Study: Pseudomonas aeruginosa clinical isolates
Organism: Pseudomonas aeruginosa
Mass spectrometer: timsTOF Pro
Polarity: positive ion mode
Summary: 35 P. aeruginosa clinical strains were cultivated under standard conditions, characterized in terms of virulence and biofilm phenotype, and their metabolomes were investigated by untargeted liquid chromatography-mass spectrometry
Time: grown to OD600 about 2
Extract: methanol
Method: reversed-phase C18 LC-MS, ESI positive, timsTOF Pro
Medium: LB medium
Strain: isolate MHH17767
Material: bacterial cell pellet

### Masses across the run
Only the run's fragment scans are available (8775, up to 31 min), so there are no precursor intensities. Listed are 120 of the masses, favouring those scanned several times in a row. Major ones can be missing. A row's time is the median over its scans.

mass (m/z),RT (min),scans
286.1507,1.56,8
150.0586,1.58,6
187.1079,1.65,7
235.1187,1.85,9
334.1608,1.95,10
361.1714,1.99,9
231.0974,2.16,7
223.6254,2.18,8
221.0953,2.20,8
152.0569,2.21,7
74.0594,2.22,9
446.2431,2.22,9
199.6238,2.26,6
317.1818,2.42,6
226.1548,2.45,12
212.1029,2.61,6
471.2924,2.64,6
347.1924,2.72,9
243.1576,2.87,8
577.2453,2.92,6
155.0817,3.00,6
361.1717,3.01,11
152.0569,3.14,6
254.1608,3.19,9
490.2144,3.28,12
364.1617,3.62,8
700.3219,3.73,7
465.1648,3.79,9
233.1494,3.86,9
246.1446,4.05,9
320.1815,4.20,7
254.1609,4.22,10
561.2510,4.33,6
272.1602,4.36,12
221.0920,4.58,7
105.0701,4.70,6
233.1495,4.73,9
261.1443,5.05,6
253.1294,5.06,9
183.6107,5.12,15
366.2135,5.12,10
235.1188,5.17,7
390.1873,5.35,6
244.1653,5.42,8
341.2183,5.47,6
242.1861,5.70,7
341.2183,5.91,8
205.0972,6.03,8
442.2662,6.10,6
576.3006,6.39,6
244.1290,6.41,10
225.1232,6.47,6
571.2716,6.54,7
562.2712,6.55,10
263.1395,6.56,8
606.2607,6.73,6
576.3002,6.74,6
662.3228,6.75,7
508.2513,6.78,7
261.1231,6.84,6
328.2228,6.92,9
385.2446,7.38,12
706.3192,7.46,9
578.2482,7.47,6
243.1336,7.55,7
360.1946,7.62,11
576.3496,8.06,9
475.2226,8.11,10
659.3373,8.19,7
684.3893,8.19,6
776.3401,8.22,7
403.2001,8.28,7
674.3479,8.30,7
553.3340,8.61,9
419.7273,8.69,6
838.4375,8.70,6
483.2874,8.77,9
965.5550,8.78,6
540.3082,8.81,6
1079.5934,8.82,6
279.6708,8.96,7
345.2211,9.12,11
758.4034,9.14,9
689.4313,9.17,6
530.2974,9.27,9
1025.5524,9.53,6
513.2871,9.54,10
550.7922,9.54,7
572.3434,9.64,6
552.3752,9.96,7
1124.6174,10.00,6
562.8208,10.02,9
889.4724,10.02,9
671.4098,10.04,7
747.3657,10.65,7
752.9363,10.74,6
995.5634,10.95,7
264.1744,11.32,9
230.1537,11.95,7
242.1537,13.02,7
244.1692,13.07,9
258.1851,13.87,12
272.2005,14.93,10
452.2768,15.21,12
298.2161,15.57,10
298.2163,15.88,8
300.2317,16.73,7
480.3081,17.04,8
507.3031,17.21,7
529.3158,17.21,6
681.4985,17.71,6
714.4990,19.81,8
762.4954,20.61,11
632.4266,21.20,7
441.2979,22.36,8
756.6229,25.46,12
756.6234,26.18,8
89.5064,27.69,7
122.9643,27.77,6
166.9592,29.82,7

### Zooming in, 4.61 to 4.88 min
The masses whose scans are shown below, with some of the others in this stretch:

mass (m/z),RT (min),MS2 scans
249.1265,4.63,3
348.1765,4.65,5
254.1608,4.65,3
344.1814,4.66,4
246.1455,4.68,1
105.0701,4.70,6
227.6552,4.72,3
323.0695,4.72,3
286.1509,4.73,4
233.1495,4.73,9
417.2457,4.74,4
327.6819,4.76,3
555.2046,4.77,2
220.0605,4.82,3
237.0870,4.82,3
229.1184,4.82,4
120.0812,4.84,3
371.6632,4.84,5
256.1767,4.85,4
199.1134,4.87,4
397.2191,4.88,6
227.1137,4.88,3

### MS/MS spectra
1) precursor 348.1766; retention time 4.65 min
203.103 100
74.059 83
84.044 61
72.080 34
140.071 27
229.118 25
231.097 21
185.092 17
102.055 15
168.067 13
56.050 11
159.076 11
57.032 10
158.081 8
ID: Tentatively Thr-Glu-Val, CC(C)C(NC(=O)C(CCC(=O)O)NC(=O)C(N)C(C)O)C(=O)O or a related isomer (C14H25N3O7, [M+H]+). Confidence 0.51.
Structure candidates for C14H25N3O7 [M+H]+, most likely first:
Thr-Glu-Val, CC(C)C(NC(=O)C(CCC(=O)O)NC(=O)C(N)C(C)O)C(=O)O: 0.38
not listed: 0.62
Peak assignments:
231.097 C9H15N2O5+
229.118 C10H17N2O4+
203.103 C8H15N2O4+
185.092 C8H13N2O3+
168.067 C8H10NO3+
159.076 C6H11N2O3+
158.081 C7H12NO3+
140.071 C7H10NO2+
102.055 C4H8NO2+
84.044 C4H6NO+
72.080 C4H10N+
56.050 C3H6N+

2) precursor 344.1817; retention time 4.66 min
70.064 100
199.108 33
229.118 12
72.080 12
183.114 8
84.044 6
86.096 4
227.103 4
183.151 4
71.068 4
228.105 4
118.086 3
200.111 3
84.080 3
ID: Tentatively Pro-Glu-Val, CC(C)C(NC(=O)C(CCC(=O)O)NC(=O)C1CCCN1)C(=O)O or a related isomer (C15H25N3O6, [M+H]+). Confidence 0.52.
Structure candidates for C15H25N3O6 [M+H]+, most likely first:
Pro-Glu-Val, CC(C)C(NC(=O)C(CCC(=O)O)NC(=O)C1CCCN1)C(=O)O: 0.43
not listed: 0.57
Peak assignments:
229.118 C10H17N2O4+
227.103 C10H15N2O4+
199.108 C9H15N2O3+
183.114 C9H15N2O2+
86.096 C5H12N+
84.044 C4H6NO+
72.080 C4H10N+
70.064 C4H8N+

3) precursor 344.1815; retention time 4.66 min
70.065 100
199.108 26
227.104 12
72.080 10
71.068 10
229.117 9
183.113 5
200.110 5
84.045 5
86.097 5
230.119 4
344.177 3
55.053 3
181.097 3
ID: Tentatively Pro-Glu-Val, CC(C)C(NC(=O)C(CCC(=O)O)NC(=O)C1CCCN1)C(=O)O or a related isomer (C15H25N3O6, [M+H]+). Confidence 0.52.
Structure candidates for C15H25N3O6 [M+H]+, most likely first:
Pro-Glu-Val, CC(C)C(NC(=O)C(CCC(=O)O)NC(=O)C1CCCN1)C(=O)O: 0.43
not listed: 0.57
Peak assignments:
229.117 C10H17N2O4+
227.104 C10H15N2O4+
199.108 C9H15N2O3+
183.113 C9H15N2O2+
86.097 C5H12N+
84.045 C4H6NO+
72.080 C4H10N+
70.065 C4H8N+

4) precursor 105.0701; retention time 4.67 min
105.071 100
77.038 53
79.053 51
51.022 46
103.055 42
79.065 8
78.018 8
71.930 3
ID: Composition C8H9+; not identified further.

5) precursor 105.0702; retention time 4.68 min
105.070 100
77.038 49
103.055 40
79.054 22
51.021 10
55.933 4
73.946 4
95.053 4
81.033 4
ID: Composition C8H9+; not identified further. This scan alone may not settle the call. Confidence 0.98.
Peak assignments:
105.070 C8H9+ (precursor)
79.054 C6H7+ loss of C2H2
77.038 C6H5+ loss of C2H4

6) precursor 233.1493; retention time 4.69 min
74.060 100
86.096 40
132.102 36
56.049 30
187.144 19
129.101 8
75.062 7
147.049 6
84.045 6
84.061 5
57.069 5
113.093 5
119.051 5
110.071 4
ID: Ion C10H21N2O4+, likely [M+H]+ of C10H20N2O4; structure open. Confidence 0.95.
Peak assignments:
187.144 C9H19N2O2+ loss of CH2O2
132.102 C6H14NO2+
86.096 C5H12N+
84.045 C4H6NO+
74.060 C3H8NO+
57.069 C4H9+
56.049 C3H6N+

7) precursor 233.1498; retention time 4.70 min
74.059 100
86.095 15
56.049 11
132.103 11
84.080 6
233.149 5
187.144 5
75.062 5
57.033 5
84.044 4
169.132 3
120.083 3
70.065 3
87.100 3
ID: Ion C10H21N2O4+, likely [M+H]+ of C10H20N2O4; structure open. This scan alone may not settle the call. Confidence 0.79.
Peak assignments:
233.149 C10H21N2O4+ (precursor)
187.144 C9H19N2O2+ loss of CH2O2
74.059 C3H8NO+
57.033 C3H5O+
56.049 C3H6N+

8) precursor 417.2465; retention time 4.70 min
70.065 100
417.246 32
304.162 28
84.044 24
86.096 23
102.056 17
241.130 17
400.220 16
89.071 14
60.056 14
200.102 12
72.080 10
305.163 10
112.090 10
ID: Ion C17H33N6O6+, likely [M+H]+ of C17H32N6O6; structure open. Confidence 0.80.
Structure candidates for C17H32N6O6 [M+H]+, most likely first:
Arg-Glu-Ile, CCC(C)C(NC(=O)C(CCC(=O)O)NC(=O)C(N)CCCN=C(N)N)C(=O)O: 0.15
Glu-Arg-Ile, CCC(C)C(NC(=O)C(CCCN=C(N)N)NC(=O)C(N)CCC(=O)O)C(=O)O: 0.08
Glu-Arg-Leu, CC(C)CC(NC(=O)C(CCCN=C(N)N)NC(=O)C(N)CCC(=O)O)C(=O)O: 0.05
Arg-Glu-Leu, CC(C)CC(NC(=O)C(CCC(=O)O)NC(=O)C(N)CCCN=C(N)N)C(=O)O: 0.04
not listed: 0.68
Peak assignments:
417.246 C17H33N6O6+ (precursor)
400.220 C17H30N5O6+ loss of NH3
304.162 C11H22N5O5+
241.130 C10H17N4O3+
200.102 C6H12N6O2+•
102.056 C4H8NO2+
89.071 C3H9N2O+
86.096 C5H12N+
84.044 C4H6NO+
72.080 C4H10N+
70.065 C4H8N+

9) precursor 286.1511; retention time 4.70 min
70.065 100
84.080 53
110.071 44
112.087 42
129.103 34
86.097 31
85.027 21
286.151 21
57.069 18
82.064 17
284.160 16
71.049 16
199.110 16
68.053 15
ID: Low-mass fragments fit 110.071 C5H8N3+, 86.097 C5H12N+, 70.065 C4H8N+, 57.069 C4H9+. Often a marker: 110.071 (histidine immonium), 86.097 (leucine or isoleucine immonium), 70.065 (proline immonium); isomers are possible. Formula: undetermined. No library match.

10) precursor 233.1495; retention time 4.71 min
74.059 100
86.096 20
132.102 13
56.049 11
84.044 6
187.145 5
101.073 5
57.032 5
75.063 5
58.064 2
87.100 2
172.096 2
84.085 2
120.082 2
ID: Ion C10H21N2O4+, likely [M+H]+ of C10H20N2O4; structure open. Confidence 0.98.
Peak assignments:
187.145 C9H19N2O2+ loss of CH2O2
132.102 C6H14NO2+
86.096 C5H12N+
84.044 C4H6NO+
74.059 C3H8NO+
56.049 C3H6N+

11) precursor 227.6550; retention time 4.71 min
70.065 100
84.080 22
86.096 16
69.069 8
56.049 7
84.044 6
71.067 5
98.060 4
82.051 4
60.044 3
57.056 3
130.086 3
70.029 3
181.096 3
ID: Formula: undetermined. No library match.

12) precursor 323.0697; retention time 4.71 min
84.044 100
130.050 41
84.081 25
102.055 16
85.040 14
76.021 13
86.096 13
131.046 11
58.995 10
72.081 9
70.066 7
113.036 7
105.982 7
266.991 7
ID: Low-mass fragments fit 130.050 C5H8NO3+, 102.055 C4H8NO2+, 86.096 C5H12N+, 85.040 C3H5N2O+, 84.081 C5H10N+, 84.044 C4H6NO+, 72.081 C4H10N+, 70.066 C4H8N+. Often a marker: 84.081 (lysine or pipecolate immonium), 84.044 (glutamate or glutamine fragment); isomers are possible. Tentative formulas, best first: C14H15N2O5S+, score 0.43. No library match.

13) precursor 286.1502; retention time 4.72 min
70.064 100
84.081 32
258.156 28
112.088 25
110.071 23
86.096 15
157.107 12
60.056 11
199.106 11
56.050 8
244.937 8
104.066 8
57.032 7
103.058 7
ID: Neutral losses: CO to 258.156, C5H7NO3 to 157.107. Low-mass fragments fit 110.071 C5H8N3+, 86.096 C5H12N+, 84.081 C5H10N+, 70.064 C4H8N+, 56.050 C3H6N+. Often a marker: 110.071 (histidine immonium), 86.096 (leucine or isoleucine immonium), 84.081 (lysine or pipecolate immonium); isomers are possible. Tentative formulas, best first: C11H20N5O4+, score 0.25; C10H24NO8+, score 0.13. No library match.

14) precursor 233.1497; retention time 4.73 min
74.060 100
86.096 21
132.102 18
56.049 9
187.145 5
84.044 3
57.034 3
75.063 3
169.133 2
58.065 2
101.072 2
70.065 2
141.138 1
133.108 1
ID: Ion C10H21N2O4+, likely [M+H]+ of C10H20N2O4; structure open. Confidence 0.99.
Peak assignments:
187.145 C9H19N2O2+ loss of CH2O2
132.102 C6H14NO2+
86.096 C5H12N+
74.060 C3H8NO+
56.049 C3H6N+

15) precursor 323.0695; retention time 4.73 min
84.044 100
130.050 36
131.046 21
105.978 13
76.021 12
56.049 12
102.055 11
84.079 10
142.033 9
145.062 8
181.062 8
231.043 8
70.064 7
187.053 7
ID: Low-mass fragments fit 130.050 C5H8NO3+, 102.055 C4H8NO2+, 84.044 C4H6NO+, 56.049 C3H6N+. Often a marker: 84.044 (glutamate or glutamine fragment); isomers are possible. Tentative formulas, best first: C14H15N2O5S+, score 0.34. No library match.

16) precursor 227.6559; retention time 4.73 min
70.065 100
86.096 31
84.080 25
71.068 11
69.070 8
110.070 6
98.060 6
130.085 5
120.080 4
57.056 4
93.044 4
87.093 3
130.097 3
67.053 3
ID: Formula: undetermined. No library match.

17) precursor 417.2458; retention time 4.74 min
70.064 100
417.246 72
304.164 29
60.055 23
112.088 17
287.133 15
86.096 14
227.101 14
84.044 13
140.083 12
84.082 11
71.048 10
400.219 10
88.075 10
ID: Tentatively Arg-Glu-Ile, CCC(C)C(NC(=O)C(CCC(=O)O)NC(=O)C(N)CCCN=C(N)N)C(=O)O or a related isomer (C17H32N6O6, [M+H]+). Confidence 0.52.
Structure candidates for C17H32N6O6 [M+H]+, most likely first:
Arg-Glu-Ile, CCC(C)C(NC(=O)C(CCC(=O)O)NC(=O)C(N)CCCN=C(N)N)C(=O)O: 0.17
Arg-Glu-Leu, CC(C)CC(NC(=O)C(CCC(=O)O)NC(=O)C(N)CCCN=C(N)N)C(=O)O: 0.11
not listed: 0.72
Peak assignments:
417.246 C17H33N6O6+ (precursor)
400.219 C17H30N5O6+ loss of NH3
227.101 C8H13N5O3+•
112.088 C5H10N3+
86.096 C5H12N+
84.082 C5H10N+
84.044 C4H6NO+
71.048 C4H7O+
70.064 C4H8N+

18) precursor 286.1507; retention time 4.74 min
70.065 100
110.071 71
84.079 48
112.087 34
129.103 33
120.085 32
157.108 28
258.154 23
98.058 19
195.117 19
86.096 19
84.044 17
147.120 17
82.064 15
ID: Tentative composition C11H20N5O4+. Confidence 0.57.
Peak assignments:
157.108 C6H13N4O+
129.103 C6H13N2O+
112.087 C5H10N3+
110.071 C5H8N3+
86.096 C5H12N+
84.044 C4H6NO+
70.065 C4H8N+

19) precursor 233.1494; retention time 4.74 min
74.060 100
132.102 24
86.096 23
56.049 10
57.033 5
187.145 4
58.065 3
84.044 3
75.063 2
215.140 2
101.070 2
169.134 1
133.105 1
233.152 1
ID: Ion C10H21N2O4+, likely [M+H]+ of C10H20N2O4; structure open. Confidence 0.99. Class: Carboxylic acids and derivatives.
Peak assignments:
233.152 C10H21N2O4+ (precursor)
187.145 C9H19N2O2+ loss of CH2O2
132.102 C6H14NO2+
86.096 C5H12N+
74.060 C3H8NO+
57.033 C3H5O+
56.049 C3H6N+

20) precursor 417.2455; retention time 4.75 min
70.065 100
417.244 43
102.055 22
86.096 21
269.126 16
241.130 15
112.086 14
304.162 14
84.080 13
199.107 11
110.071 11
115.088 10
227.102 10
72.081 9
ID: Ion C17H33N6O6+, likely [M+H]+ of C17H32N6O6; structure open. Confidence 0.78.
Peak assignments:
417.244 C17H33N6O6+ (precursor)
304.162 C11H22N5O5+
241.130 C10H17N4O3+
227.102 C10H15N2O4+
199.107 C7H13N5O2+•
112.086 C5H10N3+
110.071 C5H8N3+
102.055 C4H8NO2+
86.096 C5H12N+
84.080 C5H10N+
72.081 C4H10N+
70.065 C4H8N+

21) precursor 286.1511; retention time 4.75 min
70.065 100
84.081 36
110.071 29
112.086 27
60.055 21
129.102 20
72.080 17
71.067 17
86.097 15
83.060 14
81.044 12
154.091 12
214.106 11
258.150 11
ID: Low-mass fragments fit 112.086 C5H10N3+, 86.097 C5H12N+, 84.081 C5H10N+, 83.060 C4H7N2+, 72.080 C4H10N+, 70.065 C4H8N+. Often a marker: 86.097 (leucine or isoleucine immonium), 84.081 (lysine or pipecolate immonium), 70.065 (proline immonium); isomers are possible. Tentative formulas, best first: C11H20N5O4+, score 0.47. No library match.

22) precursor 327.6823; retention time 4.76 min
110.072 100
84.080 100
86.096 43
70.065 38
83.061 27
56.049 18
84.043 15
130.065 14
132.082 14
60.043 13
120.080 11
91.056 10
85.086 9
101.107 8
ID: Low-mass fragments fit 120.080 C8H10N+, 101.107 C5H13N2+, 86.096 C5H12N+, 84.080 C5H10N+, 83.061 C4H7N2+, 70.065 C4H8N+, 56.049 C3H6N+. Often a marker: 86.096 (leucine or isoleucine immonium), 84.080 (lysine or pipecolate immonium), 70.065 (proline immonium); isomers are possible. Formula: undetermined. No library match.

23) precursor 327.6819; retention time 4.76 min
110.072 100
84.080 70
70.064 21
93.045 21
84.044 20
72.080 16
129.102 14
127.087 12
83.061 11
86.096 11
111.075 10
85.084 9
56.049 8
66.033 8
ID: Low-mass fragments fit 127.087 C6H11N2O+, 93.045 C5H5N2+, 86.096 C5H12N+, 84.080 C5H10N+, 84.044 C4H6NO+, 83.061 C4H7N2+, 72.080 C4H10N+, 66.033 C4H4N+, 56.049 C3H6N+. Often a marker: 84.080 (lysine or pipecolate immonium), 84.044 (glutamate or glutamine fragment); isomers are possible. Formula: undetermined. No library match.

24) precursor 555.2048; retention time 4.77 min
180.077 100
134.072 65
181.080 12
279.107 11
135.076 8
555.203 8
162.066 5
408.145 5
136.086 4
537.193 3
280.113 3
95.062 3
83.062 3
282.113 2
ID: Formula: undetermined. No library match.

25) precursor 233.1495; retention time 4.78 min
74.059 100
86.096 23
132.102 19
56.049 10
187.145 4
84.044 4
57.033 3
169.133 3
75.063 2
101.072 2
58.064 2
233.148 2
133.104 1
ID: Ion C10H21N2O4+, likely [M+H]+ of C10H20N2O4; structure open. Confidence 0.99.
Peak assignments:
233.148 C10H21N2O4+ (precursor)
187.145 C9H19N2O2+ loss of CH2O2
132.102 C6H14NO2+
86.096 C5H12N+
74.059 C3H8NO+
56.049 C3H6N+

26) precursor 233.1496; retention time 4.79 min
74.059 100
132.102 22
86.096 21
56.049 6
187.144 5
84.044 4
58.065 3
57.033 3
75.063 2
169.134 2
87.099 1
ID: Ion C10H21N2O4+, likely [M+H]+ of C10H20N2O4; structure open. Confidence 0.99.
Peak assignments:
187.144 C9H19N2O2+ loss of CH2O2
132.102 C6H14NO2+
86.096 C5H12N+
74.059 C3H8NO+
56.049 C3H6N+

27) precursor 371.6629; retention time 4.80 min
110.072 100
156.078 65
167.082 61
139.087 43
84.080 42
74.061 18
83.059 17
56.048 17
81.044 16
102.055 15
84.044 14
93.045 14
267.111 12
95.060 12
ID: Low-mass fragments fit 139.087 C7H11N2O+, 102.055 C4H8NO2+, 95.060 C5H7N2+, 93.045 C5H5N2+, 84.080 C5H10N+, 84.044 C4H6NO+, 81.044 C4H5N2+, 74.061 C3H8NO+. Often a marker: 84.080 (lysine or pipecolate immonium); isomers are possible. Formula: undetermined. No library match.

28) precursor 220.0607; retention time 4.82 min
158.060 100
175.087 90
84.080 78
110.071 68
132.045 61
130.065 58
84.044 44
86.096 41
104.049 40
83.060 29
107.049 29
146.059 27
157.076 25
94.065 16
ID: Composition C11H10NO4+; not identified further. Another ion of the same compound would help confirm this.

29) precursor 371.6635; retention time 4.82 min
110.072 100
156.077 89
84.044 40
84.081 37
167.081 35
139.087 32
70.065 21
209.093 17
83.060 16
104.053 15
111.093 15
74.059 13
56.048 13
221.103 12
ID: Low-mass fragments fit 156.077 C6H10N3O2+, 139.087 C7H11N2O+, 111.093 C6H11N2+, 84.081 C5H10N+, 84.044 C4H6NO+, 83.060 C4H7N2+, 74.059 C3H8NO+, 70.065 C4H8N+. Often a marker: 84.081 (lysine or pipecolate immonium), 84.044 (glutamate or glutamine fragment), 70.065 (proline immonium); isomers are possible. Formula: undetermined. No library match.

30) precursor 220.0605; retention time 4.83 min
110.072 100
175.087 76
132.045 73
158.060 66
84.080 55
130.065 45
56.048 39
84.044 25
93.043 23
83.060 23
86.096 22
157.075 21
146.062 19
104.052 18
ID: Composition C11H10NO4+; not identified further. Another ion of the same compound would help confirm this.

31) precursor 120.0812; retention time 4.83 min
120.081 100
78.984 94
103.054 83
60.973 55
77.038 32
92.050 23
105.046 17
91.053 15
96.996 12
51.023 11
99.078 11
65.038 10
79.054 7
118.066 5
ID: Composition C8H10N+; not identified further. Possibly formed in the source.

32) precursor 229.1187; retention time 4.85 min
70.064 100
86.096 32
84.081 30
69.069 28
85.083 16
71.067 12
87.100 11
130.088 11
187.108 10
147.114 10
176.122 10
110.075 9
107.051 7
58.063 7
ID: Composition C10H17N2O4+; not identified further. This scan alone may not settle the call.

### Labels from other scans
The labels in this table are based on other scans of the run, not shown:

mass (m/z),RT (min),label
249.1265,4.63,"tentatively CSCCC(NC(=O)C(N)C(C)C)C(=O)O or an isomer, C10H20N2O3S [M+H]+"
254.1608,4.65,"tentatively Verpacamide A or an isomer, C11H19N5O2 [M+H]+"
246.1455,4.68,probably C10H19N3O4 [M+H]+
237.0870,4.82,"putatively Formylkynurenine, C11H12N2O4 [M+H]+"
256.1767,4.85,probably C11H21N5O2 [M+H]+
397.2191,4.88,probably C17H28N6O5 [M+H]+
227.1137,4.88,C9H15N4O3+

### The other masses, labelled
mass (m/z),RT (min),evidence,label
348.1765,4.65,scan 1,"tentatively Thr-Glu-Val or an isomer, C14H25N3O7 [M+H]+"
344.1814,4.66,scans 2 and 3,"tentatively Pro-Glu-Val or an isomer, C15H25N3O6 [M+H]+"
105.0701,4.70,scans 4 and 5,probably C8H9+
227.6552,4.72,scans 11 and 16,unlabelled
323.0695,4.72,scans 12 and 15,unlabelled
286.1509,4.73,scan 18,tentatively C11H20N5O4+
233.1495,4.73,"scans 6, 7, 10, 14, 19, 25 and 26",probably C10H20N2O4 [M+H]+
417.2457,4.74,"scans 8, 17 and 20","tentatively Arg-Glu-Ile or an isomer, C17H32N6O6 [M+H]+"
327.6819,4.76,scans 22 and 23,unlabelled
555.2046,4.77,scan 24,unlabelled
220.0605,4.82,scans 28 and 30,probably C11H10NO4+
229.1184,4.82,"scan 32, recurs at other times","probably C10H17N2O4+ (perhaps background, or a peak's tail)"
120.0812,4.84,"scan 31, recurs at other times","probably C8H10N+ (perhaps background, or a peak's tail)"
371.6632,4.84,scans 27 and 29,unlabelled
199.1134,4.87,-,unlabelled